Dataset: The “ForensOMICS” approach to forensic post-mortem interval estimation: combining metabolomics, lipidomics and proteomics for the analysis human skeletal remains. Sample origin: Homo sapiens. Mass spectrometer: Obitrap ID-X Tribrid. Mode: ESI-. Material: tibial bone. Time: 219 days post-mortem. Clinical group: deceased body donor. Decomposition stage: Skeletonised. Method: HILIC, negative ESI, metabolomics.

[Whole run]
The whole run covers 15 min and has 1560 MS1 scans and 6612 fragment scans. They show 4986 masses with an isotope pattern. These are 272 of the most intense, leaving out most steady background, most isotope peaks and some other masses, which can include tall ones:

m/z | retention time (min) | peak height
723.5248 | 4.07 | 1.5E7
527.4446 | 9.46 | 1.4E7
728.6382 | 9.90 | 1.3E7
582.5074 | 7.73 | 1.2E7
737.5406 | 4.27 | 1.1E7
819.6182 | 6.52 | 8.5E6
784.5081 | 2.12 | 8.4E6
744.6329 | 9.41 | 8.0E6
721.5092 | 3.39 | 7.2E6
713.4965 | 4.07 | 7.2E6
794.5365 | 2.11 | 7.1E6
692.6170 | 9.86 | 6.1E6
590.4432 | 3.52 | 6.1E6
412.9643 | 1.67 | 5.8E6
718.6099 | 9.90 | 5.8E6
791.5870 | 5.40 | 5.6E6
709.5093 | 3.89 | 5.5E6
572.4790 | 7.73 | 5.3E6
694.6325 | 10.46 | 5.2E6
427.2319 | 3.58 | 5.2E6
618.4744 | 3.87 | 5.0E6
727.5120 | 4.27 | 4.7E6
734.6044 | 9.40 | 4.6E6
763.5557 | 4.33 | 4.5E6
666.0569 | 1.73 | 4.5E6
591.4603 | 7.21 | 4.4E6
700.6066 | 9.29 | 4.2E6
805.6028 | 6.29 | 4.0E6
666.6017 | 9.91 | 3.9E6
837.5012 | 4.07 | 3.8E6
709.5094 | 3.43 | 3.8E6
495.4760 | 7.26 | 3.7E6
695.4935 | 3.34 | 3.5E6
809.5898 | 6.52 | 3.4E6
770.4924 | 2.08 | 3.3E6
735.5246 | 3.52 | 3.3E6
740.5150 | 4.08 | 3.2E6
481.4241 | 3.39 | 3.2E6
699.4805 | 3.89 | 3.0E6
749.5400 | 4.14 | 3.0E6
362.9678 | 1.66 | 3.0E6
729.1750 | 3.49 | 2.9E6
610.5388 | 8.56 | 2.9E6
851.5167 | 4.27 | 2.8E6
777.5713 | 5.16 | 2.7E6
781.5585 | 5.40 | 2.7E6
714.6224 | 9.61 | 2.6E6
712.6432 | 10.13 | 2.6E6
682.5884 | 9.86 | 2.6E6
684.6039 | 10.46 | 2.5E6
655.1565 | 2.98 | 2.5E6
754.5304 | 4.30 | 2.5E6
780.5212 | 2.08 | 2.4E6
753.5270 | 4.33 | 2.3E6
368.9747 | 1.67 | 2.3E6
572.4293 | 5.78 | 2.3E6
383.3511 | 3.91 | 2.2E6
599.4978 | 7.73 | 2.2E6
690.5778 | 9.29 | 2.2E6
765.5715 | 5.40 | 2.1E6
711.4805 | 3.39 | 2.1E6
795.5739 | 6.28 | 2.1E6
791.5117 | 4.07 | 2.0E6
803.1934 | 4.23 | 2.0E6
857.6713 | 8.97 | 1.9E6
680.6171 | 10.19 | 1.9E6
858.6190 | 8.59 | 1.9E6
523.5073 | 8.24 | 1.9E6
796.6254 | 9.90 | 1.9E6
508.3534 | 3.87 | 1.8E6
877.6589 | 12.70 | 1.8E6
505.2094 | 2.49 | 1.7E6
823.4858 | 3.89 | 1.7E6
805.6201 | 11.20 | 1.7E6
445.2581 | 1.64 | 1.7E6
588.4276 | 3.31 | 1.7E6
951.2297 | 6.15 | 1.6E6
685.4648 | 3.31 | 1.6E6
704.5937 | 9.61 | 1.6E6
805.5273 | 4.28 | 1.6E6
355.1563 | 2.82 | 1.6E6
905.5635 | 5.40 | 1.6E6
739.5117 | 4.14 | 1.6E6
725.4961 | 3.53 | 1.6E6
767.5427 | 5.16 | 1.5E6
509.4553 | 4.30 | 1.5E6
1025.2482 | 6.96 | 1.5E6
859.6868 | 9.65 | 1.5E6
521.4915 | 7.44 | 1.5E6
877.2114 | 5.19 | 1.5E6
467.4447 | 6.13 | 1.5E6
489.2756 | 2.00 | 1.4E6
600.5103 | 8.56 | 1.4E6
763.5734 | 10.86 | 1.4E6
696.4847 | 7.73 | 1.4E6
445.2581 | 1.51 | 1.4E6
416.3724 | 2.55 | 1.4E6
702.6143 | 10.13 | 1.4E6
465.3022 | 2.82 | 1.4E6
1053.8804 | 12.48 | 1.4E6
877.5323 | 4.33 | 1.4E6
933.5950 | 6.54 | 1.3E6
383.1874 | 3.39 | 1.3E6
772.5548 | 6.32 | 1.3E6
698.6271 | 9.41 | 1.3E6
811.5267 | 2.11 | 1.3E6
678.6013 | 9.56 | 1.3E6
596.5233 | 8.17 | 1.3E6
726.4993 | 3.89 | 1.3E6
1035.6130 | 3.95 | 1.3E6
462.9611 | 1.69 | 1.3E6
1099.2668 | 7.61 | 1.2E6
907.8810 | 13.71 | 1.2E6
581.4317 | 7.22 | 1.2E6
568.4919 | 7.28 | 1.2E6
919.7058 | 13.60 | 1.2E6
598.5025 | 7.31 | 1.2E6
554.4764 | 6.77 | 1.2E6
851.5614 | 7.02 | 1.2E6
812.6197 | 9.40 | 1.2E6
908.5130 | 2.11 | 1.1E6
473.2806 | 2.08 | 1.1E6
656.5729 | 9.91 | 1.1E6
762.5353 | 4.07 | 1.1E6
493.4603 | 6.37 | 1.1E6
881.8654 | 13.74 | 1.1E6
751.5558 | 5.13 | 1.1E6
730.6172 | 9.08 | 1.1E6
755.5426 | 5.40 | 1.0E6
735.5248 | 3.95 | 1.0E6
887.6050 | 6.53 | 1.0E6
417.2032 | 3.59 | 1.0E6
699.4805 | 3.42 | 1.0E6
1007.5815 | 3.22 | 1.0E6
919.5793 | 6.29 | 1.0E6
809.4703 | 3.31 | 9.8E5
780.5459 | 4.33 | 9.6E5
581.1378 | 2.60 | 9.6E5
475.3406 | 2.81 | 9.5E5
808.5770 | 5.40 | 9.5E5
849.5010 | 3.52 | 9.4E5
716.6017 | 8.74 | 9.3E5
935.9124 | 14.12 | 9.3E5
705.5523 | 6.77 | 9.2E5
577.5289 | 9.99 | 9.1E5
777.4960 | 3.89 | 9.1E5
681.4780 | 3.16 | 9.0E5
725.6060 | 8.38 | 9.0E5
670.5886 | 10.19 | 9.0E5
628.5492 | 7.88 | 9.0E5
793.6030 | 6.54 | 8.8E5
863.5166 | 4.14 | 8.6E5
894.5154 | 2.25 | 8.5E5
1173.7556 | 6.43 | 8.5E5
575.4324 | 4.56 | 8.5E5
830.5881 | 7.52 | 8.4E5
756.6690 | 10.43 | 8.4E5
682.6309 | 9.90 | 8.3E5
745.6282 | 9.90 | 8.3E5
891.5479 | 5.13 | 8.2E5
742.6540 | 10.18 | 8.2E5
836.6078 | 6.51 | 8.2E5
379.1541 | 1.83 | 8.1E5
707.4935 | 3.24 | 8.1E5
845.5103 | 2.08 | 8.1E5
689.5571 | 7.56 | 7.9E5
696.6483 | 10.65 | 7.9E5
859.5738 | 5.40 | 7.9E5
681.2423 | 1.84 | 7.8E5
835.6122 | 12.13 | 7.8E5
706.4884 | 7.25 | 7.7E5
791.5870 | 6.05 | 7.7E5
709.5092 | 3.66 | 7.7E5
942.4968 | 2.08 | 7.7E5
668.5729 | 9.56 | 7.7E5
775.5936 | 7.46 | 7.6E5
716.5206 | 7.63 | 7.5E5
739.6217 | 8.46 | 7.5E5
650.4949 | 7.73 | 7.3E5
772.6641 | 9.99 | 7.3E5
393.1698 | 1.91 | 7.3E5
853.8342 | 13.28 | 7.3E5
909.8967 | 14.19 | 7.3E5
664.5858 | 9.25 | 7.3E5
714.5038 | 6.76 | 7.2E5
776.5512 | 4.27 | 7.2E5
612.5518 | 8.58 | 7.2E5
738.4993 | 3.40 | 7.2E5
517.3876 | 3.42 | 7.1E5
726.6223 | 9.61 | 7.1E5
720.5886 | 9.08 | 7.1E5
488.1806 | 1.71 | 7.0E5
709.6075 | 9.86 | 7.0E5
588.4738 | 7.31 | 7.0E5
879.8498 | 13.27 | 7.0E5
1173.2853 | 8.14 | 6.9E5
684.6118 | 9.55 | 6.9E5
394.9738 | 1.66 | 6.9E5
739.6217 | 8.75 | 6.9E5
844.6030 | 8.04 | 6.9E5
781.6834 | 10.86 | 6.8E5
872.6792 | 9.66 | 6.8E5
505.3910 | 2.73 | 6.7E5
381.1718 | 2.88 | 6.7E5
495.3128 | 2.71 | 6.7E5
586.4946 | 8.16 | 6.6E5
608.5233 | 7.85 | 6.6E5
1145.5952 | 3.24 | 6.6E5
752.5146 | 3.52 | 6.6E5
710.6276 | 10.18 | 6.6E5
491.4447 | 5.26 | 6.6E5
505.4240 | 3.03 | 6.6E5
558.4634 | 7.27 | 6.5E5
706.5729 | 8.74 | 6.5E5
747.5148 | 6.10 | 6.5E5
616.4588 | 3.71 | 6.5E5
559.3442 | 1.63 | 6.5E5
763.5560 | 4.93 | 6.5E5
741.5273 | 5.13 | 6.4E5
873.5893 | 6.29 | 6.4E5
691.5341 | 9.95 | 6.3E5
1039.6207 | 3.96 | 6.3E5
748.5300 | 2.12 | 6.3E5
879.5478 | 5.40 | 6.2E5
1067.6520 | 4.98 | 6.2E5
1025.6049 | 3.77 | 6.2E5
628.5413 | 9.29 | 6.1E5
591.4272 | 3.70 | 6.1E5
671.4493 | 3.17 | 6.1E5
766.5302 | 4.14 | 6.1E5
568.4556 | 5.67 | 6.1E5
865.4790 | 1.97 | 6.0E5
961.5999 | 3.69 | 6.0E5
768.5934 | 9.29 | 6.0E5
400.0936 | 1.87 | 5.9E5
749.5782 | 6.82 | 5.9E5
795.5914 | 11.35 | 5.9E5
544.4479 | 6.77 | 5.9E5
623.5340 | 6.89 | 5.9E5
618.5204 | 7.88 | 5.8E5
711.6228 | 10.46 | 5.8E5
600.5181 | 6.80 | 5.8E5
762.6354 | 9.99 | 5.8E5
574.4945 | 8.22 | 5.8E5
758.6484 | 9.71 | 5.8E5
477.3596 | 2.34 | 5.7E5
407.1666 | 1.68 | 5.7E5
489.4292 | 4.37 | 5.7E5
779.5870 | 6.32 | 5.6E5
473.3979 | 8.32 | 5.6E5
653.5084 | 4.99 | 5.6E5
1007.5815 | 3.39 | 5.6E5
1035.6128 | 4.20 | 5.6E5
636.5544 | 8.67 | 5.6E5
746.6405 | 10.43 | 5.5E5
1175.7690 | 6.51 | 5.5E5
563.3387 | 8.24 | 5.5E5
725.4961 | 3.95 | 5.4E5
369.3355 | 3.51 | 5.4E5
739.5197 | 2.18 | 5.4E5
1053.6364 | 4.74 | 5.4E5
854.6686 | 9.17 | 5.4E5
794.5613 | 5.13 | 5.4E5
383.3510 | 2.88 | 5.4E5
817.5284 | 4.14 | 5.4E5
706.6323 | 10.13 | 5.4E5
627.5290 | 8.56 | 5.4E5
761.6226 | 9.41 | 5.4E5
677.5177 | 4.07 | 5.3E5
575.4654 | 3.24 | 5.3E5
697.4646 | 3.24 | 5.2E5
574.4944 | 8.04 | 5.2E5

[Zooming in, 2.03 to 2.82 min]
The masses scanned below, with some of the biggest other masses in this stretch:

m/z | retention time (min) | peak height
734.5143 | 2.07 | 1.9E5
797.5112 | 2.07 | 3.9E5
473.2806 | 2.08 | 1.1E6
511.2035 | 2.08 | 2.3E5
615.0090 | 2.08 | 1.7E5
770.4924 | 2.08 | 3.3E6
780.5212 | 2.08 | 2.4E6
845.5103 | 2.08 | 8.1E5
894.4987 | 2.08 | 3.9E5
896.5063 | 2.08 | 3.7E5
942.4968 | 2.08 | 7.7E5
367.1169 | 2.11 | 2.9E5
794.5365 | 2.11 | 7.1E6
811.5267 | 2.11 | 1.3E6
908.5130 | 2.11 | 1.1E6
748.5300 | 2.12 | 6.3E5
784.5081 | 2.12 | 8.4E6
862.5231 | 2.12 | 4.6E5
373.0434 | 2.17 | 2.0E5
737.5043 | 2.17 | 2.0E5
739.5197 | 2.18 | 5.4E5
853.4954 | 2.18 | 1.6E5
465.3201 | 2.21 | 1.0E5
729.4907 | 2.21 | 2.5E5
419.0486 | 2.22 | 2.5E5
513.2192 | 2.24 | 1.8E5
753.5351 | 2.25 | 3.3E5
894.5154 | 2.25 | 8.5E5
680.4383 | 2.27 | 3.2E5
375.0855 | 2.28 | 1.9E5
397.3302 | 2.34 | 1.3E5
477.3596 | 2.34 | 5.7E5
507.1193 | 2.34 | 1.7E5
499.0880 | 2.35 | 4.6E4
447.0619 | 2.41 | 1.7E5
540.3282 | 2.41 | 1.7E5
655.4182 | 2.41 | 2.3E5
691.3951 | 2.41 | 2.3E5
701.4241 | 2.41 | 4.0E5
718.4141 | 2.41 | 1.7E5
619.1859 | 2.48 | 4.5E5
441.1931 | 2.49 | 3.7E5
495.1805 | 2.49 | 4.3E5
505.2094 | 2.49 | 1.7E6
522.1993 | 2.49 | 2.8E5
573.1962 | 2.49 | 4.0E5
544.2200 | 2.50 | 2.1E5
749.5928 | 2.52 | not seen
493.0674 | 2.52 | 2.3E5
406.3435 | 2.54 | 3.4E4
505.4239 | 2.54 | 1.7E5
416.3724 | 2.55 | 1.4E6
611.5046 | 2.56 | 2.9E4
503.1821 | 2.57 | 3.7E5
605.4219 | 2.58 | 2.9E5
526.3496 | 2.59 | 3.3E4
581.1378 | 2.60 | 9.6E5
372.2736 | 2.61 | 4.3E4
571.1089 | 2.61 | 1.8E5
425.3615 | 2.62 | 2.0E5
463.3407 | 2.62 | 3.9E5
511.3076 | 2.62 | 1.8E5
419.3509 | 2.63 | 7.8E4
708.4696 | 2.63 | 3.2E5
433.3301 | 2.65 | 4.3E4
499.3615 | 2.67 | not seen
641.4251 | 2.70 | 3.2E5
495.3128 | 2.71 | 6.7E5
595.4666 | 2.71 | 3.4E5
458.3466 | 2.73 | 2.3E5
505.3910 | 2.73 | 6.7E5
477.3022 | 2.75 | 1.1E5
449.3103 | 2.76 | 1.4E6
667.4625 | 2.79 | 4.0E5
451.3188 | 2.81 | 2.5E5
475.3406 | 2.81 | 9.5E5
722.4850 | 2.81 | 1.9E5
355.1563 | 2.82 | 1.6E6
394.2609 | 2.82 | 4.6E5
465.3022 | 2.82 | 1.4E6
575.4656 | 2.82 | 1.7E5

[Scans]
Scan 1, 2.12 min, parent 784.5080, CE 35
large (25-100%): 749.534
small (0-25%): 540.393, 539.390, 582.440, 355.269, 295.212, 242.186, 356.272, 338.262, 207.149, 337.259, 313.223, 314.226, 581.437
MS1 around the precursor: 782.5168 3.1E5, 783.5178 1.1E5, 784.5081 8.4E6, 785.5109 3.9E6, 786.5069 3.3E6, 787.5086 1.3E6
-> Likely formula C39H71N7O7 ([M+Cl]-, ion C39H71ClN7O7-). Class: Carboxylic acids and derivatives. This scan alone may not settle the call.

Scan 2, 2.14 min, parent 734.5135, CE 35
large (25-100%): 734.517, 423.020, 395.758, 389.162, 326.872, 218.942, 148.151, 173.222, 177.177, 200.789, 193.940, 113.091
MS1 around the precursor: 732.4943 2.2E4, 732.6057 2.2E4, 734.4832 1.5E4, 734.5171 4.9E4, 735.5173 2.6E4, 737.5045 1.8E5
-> The ion is C38H68N7O7-. Another ion of the same compound would help confirm this. Some main peaks are unassigned, so the spectrum may be mixed.

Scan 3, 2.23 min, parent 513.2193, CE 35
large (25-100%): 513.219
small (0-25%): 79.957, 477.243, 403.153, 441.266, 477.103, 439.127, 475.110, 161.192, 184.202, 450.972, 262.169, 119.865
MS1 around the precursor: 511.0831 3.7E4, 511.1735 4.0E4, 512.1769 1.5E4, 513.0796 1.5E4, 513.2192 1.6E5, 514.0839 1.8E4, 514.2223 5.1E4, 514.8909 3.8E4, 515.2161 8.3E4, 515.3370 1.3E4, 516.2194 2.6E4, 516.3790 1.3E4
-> Tentative formulas, best first: C25H38ClN2O5S- 0.08. Neutral losses: HCl to 477.243.

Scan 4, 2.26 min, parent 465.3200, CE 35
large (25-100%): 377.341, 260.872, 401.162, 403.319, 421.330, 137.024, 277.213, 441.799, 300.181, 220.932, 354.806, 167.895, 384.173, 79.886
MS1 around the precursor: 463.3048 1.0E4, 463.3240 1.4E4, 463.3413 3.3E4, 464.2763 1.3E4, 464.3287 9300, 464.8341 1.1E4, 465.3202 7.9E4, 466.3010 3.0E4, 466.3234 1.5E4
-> Ion formula probably C25H46NaO6-. Another ion of the same compound would help confirm this. Some main peaks are unassigned, so the spectrum may be mixed.

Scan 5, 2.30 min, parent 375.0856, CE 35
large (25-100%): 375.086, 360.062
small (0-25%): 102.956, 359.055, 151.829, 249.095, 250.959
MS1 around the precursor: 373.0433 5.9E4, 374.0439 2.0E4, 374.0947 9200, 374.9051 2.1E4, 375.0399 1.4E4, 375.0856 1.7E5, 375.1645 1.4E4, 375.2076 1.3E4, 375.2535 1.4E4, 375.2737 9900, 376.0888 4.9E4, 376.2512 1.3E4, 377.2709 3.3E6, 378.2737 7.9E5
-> Likely formula C22H16O6 ([M-H]-, ion C22H15O6-).
Annotated peaks:
  359.055 C21H11O6-
  375.086 C22H15O6- precursor

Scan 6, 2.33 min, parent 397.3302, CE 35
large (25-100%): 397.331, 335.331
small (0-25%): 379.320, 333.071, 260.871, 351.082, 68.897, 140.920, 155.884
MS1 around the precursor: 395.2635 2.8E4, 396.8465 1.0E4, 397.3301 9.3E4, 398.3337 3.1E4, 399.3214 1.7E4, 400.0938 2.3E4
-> Likely formula C24H46O4 ([M-H]-, ion C24H45O4-).
Annotated peaks:
  335.331 C23H43O-
  379.320 C24H43O3-
  397.331 C24H45O4- precursor

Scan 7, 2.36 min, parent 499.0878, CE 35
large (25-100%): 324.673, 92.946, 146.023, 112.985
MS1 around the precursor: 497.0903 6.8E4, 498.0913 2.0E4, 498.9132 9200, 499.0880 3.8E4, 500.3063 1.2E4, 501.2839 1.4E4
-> Reads as inorganic or metal-containing ion.

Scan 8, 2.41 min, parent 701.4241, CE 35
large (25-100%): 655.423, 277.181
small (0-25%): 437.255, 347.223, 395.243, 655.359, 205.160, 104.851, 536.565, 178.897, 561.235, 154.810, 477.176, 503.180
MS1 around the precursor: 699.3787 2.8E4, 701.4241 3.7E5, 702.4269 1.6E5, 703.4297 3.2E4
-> The ion is C40H61O10-.
Annotated peaks:
  277.181 C17H25O3-
  347.223 C21H31O4-
  437.255 C24H37O7-
  655.423 C39H59O8-

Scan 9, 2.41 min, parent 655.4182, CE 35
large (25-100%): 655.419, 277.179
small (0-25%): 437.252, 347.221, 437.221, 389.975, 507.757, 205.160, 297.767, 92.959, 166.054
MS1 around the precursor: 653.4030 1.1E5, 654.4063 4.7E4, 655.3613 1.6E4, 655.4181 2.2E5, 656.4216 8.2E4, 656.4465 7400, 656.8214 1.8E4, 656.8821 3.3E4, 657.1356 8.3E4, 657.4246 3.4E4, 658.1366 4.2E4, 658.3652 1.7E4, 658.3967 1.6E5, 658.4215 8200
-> Elutes with scan 8, and the two masses fit one molecule, C39H60O8, as [M+HCOO]- there and [M-H]- here. Tentatively CC(C)(C)c1cc(CCC(=O)OCC(CO)(CO)COC(=O)CCc2cc(C(C)(C)C)c(O)c(C(C)(C)C)c2)cc(C(C)(C)C)c1O (C39H60O8, [M-H]-).
Possible structures for C39H60O8 [M-H]- (probability):
  CC(C)(C)c1cc(CCC(=O)OCC(CO)(CO)COC(=O)CCc2cc(C(C)(C)C)c(O)c(C(C)(C)C)c2)cc(C(C)(C)C)c1O, p=61%
  something else, p=39%
Annotated peaks:
  205.160 C14H21O-
  277.179 C17H25O3-
  347.221 C21H31O4-
  437.221 C23H33O8-
  437.252 C24H37O7-
  655.419 C39H59O8- precursor

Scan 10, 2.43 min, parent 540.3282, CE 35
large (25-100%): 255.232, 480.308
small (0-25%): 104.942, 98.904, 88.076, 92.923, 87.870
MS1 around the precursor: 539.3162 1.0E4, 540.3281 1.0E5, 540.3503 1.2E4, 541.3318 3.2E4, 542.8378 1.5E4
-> lysophosphatidylcholine; LPC 16:0; C24H50NO7P; [M+HCOO]-. Branching and the place of the chain on the backbone are not determined.
Annotated peaks:
  88.076 C4H10NO-
  255.232 C16H31O2-
  480.308 C23H47NO7P-

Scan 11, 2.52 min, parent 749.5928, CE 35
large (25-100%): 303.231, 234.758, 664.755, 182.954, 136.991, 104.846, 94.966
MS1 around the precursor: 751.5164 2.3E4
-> Ion formula probably C45H81O8-.

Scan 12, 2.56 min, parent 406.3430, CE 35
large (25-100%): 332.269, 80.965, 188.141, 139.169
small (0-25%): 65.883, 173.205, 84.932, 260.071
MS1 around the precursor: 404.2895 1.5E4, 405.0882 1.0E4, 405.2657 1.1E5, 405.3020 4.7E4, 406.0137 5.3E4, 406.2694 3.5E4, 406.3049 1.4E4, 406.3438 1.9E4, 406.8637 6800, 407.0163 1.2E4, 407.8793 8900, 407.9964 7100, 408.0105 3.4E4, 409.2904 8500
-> Tentative formulas, best first: C24H44N3O2- 0.09. The spectrum may be mixed.

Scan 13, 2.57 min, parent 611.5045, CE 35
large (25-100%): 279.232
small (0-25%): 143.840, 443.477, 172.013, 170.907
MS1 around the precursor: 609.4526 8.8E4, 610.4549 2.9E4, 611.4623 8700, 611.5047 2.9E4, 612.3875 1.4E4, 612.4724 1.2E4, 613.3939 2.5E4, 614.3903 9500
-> The ion is C40H67O4-.
Annotated peaks:
  279.232 C18H31O2-

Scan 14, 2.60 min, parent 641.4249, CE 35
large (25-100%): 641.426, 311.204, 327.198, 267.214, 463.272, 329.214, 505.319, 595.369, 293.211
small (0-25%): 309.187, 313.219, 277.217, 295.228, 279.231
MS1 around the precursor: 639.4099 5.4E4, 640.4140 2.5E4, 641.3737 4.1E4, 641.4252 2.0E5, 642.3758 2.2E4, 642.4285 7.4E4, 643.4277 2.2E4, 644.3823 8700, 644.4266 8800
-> Ion formula probably C36H65O5S2-.
Annotated peaks:
  267.214 C17H31S-
  279.231 C18H31O2-
  293.211 C18H29O3-
  295.228 C18H31O3-
  311.204 C18H31O2S-
  641.426 C36H65O5S2- precursor

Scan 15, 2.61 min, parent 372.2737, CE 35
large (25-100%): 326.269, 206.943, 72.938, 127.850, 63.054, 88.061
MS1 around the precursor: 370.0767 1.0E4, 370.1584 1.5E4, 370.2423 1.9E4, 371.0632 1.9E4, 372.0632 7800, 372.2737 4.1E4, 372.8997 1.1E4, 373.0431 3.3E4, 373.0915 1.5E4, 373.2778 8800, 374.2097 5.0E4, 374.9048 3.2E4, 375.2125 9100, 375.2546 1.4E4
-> The ion is C20H38NO5-. This scan alone may not settle the call. Some main peaks are unassigned, so the spectrum may be mixed.

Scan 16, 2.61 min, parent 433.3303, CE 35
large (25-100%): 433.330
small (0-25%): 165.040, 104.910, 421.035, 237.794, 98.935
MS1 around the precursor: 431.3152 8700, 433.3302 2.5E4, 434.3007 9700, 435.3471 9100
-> Ion formula probably C27H45O4-. This scan alone may not settle the call.

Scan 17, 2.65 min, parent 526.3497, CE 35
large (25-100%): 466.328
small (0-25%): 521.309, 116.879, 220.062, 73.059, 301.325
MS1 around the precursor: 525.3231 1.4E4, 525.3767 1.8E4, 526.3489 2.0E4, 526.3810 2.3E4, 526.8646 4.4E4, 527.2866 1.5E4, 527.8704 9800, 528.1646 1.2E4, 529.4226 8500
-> The ion is C25H53NO8P-. This scan alone may not settle the call. The spectrum may be mixed.

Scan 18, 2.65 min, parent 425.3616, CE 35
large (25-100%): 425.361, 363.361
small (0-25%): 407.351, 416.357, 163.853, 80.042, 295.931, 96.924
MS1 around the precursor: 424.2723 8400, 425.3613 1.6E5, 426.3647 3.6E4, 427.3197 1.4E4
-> The ion is C26H49O4-.
Annotated peaks:
  363.361 C25H47O-
  407.351 C26H47O3-
  425.361 C26H49O4- precursor

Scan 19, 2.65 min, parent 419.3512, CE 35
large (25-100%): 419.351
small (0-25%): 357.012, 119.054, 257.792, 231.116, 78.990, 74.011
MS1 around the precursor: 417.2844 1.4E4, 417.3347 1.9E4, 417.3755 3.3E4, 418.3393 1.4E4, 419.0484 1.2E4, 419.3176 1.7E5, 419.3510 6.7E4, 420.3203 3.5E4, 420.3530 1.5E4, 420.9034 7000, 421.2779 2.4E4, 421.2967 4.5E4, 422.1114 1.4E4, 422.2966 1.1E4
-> The ion is C27H47O3-. Possibly formed in the source. The spectrum may be mixed.

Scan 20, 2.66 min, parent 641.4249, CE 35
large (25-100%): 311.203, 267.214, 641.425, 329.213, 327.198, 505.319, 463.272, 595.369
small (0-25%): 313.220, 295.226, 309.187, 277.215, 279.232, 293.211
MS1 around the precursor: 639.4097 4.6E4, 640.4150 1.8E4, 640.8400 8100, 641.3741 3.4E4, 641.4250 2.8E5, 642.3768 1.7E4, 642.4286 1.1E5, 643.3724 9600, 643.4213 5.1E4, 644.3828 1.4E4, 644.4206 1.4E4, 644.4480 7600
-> Ion formula probably C36H65O5S2-.
Annotated peaks:
  267.214 C17H31S-
  277.215 C18H29O2-
  279.232 C18H31O2-
  293.211 C18H29O3-
  295.226 C18H31O3-
  313.220 C18H33O2S-
  641.425 C36H65O5S2- precursor

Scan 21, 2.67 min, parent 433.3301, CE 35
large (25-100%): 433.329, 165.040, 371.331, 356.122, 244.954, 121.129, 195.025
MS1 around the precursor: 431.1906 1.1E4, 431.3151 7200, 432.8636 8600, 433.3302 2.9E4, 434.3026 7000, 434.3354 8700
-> Ion formula probably C27H45O4-. This scan alone may not settle the call.

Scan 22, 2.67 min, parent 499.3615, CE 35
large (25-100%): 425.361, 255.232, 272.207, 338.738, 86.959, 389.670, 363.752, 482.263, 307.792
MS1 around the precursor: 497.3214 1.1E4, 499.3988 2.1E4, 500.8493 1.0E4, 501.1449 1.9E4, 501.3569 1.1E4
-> The ion is C28H51O7-. This scan alone may not settle the call. Some main peaks are unassigned, so the spectrum may be mixed.

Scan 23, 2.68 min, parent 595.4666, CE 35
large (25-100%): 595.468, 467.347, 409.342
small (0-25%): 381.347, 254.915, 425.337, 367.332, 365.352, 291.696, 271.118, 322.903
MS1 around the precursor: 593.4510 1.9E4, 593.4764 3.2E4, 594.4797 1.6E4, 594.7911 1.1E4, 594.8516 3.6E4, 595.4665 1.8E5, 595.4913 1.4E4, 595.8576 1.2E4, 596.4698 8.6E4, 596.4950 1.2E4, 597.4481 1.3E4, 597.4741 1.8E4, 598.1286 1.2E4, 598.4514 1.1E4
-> Ion formula probably C34H63N2O6-.
Annotated peaks:
  271.118 C13H19O6-
  365.352 C23H45N2O-
  367.332 C22H43N2O2-
  381.347 C23H45N2O2-
  409.342 C24H45N2O3-
  425.337 C24H45N2O4-
  595.468 C34H63N2O6- precursor

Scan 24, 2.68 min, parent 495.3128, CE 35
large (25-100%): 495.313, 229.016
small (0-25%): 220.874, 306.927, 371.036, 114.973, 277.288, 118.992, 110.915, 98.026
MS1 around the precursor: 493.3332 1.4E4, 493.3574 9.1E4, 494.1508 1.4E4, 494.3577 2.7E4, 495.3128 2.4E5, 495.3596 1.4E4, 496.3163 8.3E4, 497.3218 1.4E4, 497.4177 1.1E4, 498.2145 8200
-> The ion is C28H47O5S-. Class: Prenol lipids. This scan alone may not settle the call.
Annotated peaks:
  229.016 C9H9O5S-
  495.313 C28H47O5S- precursor

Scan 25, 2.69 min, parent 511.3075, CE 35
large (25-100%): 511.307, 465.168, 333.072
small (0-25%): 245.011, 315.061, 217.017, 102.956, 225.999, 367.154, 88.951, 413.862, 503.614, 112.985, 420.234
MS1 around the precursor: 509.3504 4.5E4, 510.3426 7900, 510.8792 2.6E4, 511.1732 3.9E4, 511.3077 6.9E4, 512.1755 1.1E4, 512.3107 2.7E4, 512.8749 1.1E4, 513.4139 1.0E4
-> Ion formula probably C28H47O6S-. Another ion of the same compound would help confirm this.

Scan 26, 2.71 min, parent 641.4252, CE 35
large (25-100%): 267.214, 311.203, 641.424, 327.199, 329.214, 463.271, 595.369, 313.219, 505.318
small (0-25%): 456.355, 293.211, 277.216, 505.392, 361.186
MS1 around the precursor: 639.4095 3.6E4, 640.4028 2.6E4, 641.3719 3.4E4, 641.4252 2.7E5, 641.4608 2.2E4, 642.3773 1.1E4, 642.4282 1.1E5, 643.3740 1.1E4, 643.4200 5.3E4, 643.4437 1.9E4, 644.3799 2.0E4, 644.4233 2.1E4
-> Ion formula probably C36H65O5S2-.
Annotated peaks:
  267.214 C17H31S-
  277.216 C18H29O2-
  293.211 C18H29O3-
  327.199 C18H31O3S-
  361.186 C18H33O3S2-
  641.424 C36H65O5S2- precursor

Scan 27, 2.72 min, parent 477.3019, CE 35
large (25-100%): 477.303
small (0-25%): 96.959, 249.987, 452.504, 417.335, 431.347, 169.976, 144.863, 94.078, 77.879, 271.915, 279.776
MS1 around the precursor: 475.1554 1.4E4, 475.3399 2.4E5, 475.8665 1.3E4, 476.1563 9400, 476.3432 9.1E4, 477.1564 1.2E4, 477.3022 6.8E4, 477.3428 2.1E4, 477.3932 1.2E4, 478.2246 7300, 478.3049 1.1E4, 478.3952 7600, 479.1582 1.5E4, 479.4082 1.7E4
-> Ion formula probably C28H45O4S-. Another ion of the same compound would help confirm this.

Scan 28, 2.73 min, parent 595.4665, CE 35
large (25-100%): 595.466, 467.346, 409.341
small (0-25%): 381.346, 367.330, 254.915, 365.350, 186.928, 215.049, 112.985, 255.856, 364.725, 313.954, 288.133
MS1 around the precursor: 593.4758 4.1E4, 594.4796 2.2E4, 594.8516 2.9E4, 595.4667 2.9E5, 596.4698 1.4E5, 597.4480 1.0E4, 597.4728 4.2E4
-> Ion formula probably C34H63N2O6-.
Annotated peaks:
  365.350 C23H45N2O-
  367.330 C22H43N2O2-
  381.346 C23H45N2O2-
  409.341 C24H45N2O3-
  467.346 C26H47N2O5-
  595.466 C34H63N2O6- precursor

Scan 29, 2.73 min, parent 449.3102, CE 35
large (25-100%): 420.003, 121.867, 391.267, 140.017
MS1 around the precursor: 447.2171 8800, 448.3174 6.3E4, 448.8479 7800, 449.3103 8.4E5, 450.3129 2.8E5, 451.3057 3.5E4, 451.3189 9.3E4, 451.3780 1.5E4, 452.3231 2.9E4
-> Ion formula probably C27H45O3S-. Another ion of the same compound would help confirm this. Some main peaks are unassigned, so the spectrum may be mixed.

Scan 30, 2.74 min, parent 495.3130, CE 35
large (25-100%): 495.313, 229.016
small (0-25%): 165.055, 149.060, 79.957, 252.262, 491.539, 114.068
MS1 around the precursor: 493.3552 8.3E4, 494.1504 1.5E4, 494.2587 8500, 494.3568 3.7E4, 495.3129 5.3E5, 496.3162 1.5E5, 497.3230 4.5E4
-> The ion is C28H47O5S-. Class: Prenol lipids.
Annotated peaks:
  149.060 C9H9O2-
  165.055 C9H9O3-
  229.016 C9H9O5S-
  495.313 C28H47O5S- precursor

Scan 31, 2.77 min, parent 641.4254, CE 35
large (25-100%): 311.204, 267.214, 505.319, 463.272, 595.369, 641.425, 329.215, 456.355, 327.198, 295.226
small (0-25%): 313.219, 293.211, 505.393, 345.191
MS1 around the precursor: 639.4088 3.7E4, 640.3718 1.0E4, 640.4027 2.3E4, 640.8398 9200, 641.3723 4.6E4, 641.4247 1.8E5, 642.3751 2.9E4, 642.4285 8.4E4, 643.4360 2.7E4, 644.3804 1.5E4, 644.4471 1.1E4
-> Ion formula probably C36H65O5S2-.
Annotated peaks:
  267.214 C17H31S-
  293.211 C18H29O3-
  295.226 C18H31O3-
  311.204 C18H31O2S-
  329.215 C18H33O3S-
  641.425 C36H65O5S2- precursor

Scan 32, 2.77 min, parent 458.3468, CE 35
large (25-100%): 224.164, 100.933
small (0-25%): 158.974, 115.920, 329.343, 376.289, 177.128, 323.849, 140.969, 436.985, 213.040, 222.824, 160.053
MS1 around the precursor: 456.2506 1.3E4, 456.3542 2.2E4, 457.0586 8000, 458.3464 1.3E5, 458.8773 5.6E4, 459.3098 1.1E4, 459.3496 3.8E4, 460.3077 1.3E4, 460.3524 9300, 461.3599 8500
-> Ion formula probably C25H48NO6-. This scan alone may not settle the call.
Annotated peaks:
  177.128 C12H17O-
  224.164 C13H22NO2-
  329.343 C21H45O2-

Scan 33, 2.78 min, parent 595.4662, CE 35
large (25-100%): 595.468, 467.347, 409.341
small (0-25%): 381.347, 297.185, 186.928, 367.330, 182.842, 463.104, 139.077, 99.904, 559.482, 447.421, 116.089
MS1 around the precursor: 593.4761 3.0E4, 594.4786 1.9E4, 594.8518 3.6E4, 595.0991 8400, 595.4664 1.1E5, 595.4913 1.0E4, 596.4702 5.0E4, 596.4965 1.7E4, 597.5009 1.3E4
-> Ion formula probably C34H63N2O6-.
Annotated peaks:
  139.077 C8H11O2-
  297.185 C20H25O2-
  367.330 C22H43N2O2-
  381.347 C23H45N2O2-
  409.341 C24H45N2O3-
  447.421 C30H55O2-
  595.468 C34H63N2O6- precursor

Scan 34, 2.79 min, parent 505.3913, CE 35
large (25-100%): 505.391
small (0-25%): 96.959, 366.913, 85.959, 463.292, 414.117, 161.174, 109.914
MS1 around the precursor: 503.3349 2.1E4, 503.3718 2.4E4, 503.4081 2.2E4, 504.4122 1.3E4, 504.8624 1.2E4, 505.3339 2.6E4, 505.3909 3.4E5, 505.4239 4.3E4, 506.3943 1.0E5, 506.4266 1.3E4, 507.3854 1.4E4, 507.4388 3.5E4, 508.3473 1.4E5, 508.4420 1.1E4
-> Tentative formulas, best first: C28H57O5S- 0.12.

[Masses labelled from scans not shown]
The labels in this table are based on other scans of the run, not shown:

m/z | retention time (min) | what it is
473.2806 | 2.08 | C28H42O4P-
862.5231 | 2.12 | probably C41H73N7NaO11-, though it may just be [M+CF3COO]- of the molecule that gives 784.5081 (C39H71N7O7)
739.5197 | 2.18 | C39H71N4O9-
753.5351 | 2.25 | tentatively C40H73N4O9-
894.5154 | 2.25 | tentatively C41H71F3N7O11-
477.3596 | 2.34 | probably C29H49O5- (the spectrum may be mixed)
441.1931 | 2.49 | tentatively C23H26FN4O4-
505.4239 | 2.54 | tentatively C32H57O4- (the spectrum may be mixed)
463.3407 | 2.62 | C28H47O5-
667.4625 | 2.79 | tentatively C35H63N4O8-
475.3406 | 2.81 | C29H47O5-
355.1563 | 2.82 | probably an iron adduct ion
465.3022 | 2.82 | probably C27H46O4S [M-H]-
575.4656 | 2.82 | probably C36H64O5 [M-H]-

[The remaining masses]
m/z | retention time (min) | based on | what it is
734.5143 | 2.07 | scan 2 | probably C38H68N7O7- (the spectrum may be mixed), which with 780.5212, 770.4924 and 797.5112 fits [M-H]- of C38H69N7O7
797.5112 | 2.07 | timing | probably [M+NO3]- of the molecule that gives 734.5143 (C38H69N7O7)
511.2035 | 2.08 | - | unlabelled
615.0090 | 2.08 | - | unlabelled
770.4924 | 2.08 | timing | probably [M+Cl]- of the molecule that gives 734.5143 (C38H69N7O7)
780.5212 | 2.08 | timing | probably [M+HCOO]- of the molecule that gives 734.5143 (C38H69N7O7)
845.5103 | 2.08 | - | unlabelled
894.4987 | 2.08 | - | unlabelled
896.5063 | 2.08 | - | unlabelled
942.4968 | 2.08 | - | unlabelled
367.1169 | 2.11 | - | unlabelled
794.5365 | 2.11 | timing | probably [M+HCOO]- of the molecule that gives 784.5081 (C39H71N7O7)
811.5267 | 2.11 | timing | probably [M+NO3]- of the molecule that gives 784.5081 (C39H71N7O7)
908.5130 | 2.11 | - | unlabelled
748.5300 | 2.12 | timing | probably [M-H]- of the molecule that gives 784.5081 (C39H71N7O7)
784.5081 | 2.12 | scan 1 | probably C39H71N7O7 [M+Cl]-
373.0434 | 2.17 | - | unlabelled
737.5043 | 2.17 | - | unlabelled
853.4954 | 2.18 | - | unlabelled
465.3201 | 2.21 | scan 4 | tentatively C25H46NaO6- (the spectrum may be mixed)
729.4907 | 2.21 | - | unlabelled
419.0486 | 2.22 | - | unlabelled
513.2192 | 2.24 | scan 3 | unlabelled
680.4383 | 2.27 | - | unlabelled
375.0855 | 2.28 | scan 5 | probably C22H16O6 [M-H]-
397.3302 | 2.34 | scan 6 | probably C24H46O4 [M-H]-
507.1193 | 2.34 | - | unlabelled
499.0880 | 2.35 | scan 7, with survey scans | probably an isotope peak of 497.0905
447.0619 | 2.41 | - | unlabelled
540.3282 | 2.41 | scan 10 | LPC 16:0, C24H50NO7P [M+HCOO]-
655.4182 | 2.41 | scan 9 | tentatively CC(C)(C)c1cc(CCC(=O)OCC(CO)(CO)COC(=O)CCc2cc(C(C)(C)C)c(O)c(C(C)(C)C)c2)cc(C(C)(C)C)c1O, C39H60O8 [M-H]-, usually a lab contaminant
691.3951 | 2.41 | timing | probably [M+Cl]- of the molecule that gives 655.4182 (C39H60O8), usually a lab contaminant
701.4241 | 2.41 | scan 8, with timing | probably [M+HCOO]- of the molecule that gives 655.4182 (C39H60O8), usually a lab contaminant
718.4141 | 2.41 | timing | probably [M+NO3]- of the molecule that gives 655.4182 (C39H60O8), usually a lab contaminant
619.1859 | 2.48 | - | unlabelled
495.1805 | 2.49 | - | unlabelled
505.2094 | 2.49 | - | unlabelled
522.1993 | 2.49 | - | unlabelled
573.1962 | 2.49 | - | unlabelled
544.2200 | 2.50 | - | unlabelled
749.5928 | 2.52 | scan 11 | tentatively C45H81O8- (not in the survey scan, so doubtful)
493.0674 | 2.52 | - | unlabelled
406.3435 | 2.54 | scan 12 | unlabelled
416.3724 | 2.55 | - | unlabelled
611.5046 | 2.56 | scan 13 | C40H67O4-
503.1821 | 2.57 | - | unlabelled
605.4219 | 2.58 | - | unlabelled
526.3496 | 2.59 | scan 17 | probably C25H53NO8P- (the spectrum may be mixed)
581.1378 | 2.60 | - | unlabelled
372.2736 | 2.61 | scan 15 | probably C20H38NO5- (the spectrum may be mixed)
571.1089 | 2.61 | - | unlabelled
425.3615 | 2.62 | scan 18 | C26H49O4-
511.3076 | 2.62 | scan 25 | tentatively C28H47O6S-
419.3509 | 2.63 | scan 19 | probably C27H47O3- (the spectrum may be mixed)
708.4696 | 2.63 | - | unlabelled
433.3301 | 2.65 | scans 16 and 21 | tentatively C27H45O4-
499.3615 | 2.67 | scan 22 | probably C28H51O7- (the spectrum may be mixed) (not in the survey scan, so doubtful)
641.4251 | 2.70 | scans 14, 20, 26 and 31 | tentatively C36H65O5S2-
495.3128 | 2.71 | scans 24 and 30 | probably C28H47O5S-
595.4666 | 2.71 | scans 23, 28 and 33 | tentatively C34H63N2O6-
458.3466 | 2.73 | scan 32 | tentatively C25H48NO6-
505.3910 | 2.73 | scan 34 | unlabelled
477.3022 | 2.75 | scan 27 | tentatively C28H45O4S-
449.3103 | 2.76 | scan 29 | tentatively C27H45O3S- (the spectrum may be mixed)
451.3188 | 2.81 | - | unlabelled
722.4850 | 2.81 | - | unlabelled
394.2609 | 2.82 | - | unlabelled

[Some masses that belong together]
- At 2.07 min, 4 masses probably come from one molecule, C38H69N7O7: 734.5143 [M-H]-, 780.5212 [M+HCOO]-, 770.4924 [M+Cl]- and 797.5112 [M+NO3]-.
- At 2.12 min, 4 masses probably come from one molecule, C39H71N7O7: 784.5081 [M+Cl]-, 748.5300 [M-H]-, 794.5365 [M+HCOO]- and 811.5267 [M+NO3]-.
- At 2.41 min, 4 masses probably come from one molecule, tentatively CC(C)(C)c1cc(CCC(=O)OCC(CO)(CO)COC(=O)CCc2cc(C(C)(C)C)c(O)c(C(C)(C)C)c2)cc(C(C)(C)C)c1O (C39H60O8), usually a lab contaminant: 655.4182 [M-H]-, 701.4241 [M+HCOO]-, 691.3951 [M+Cl]- and 718.4141 [M+NO3]-.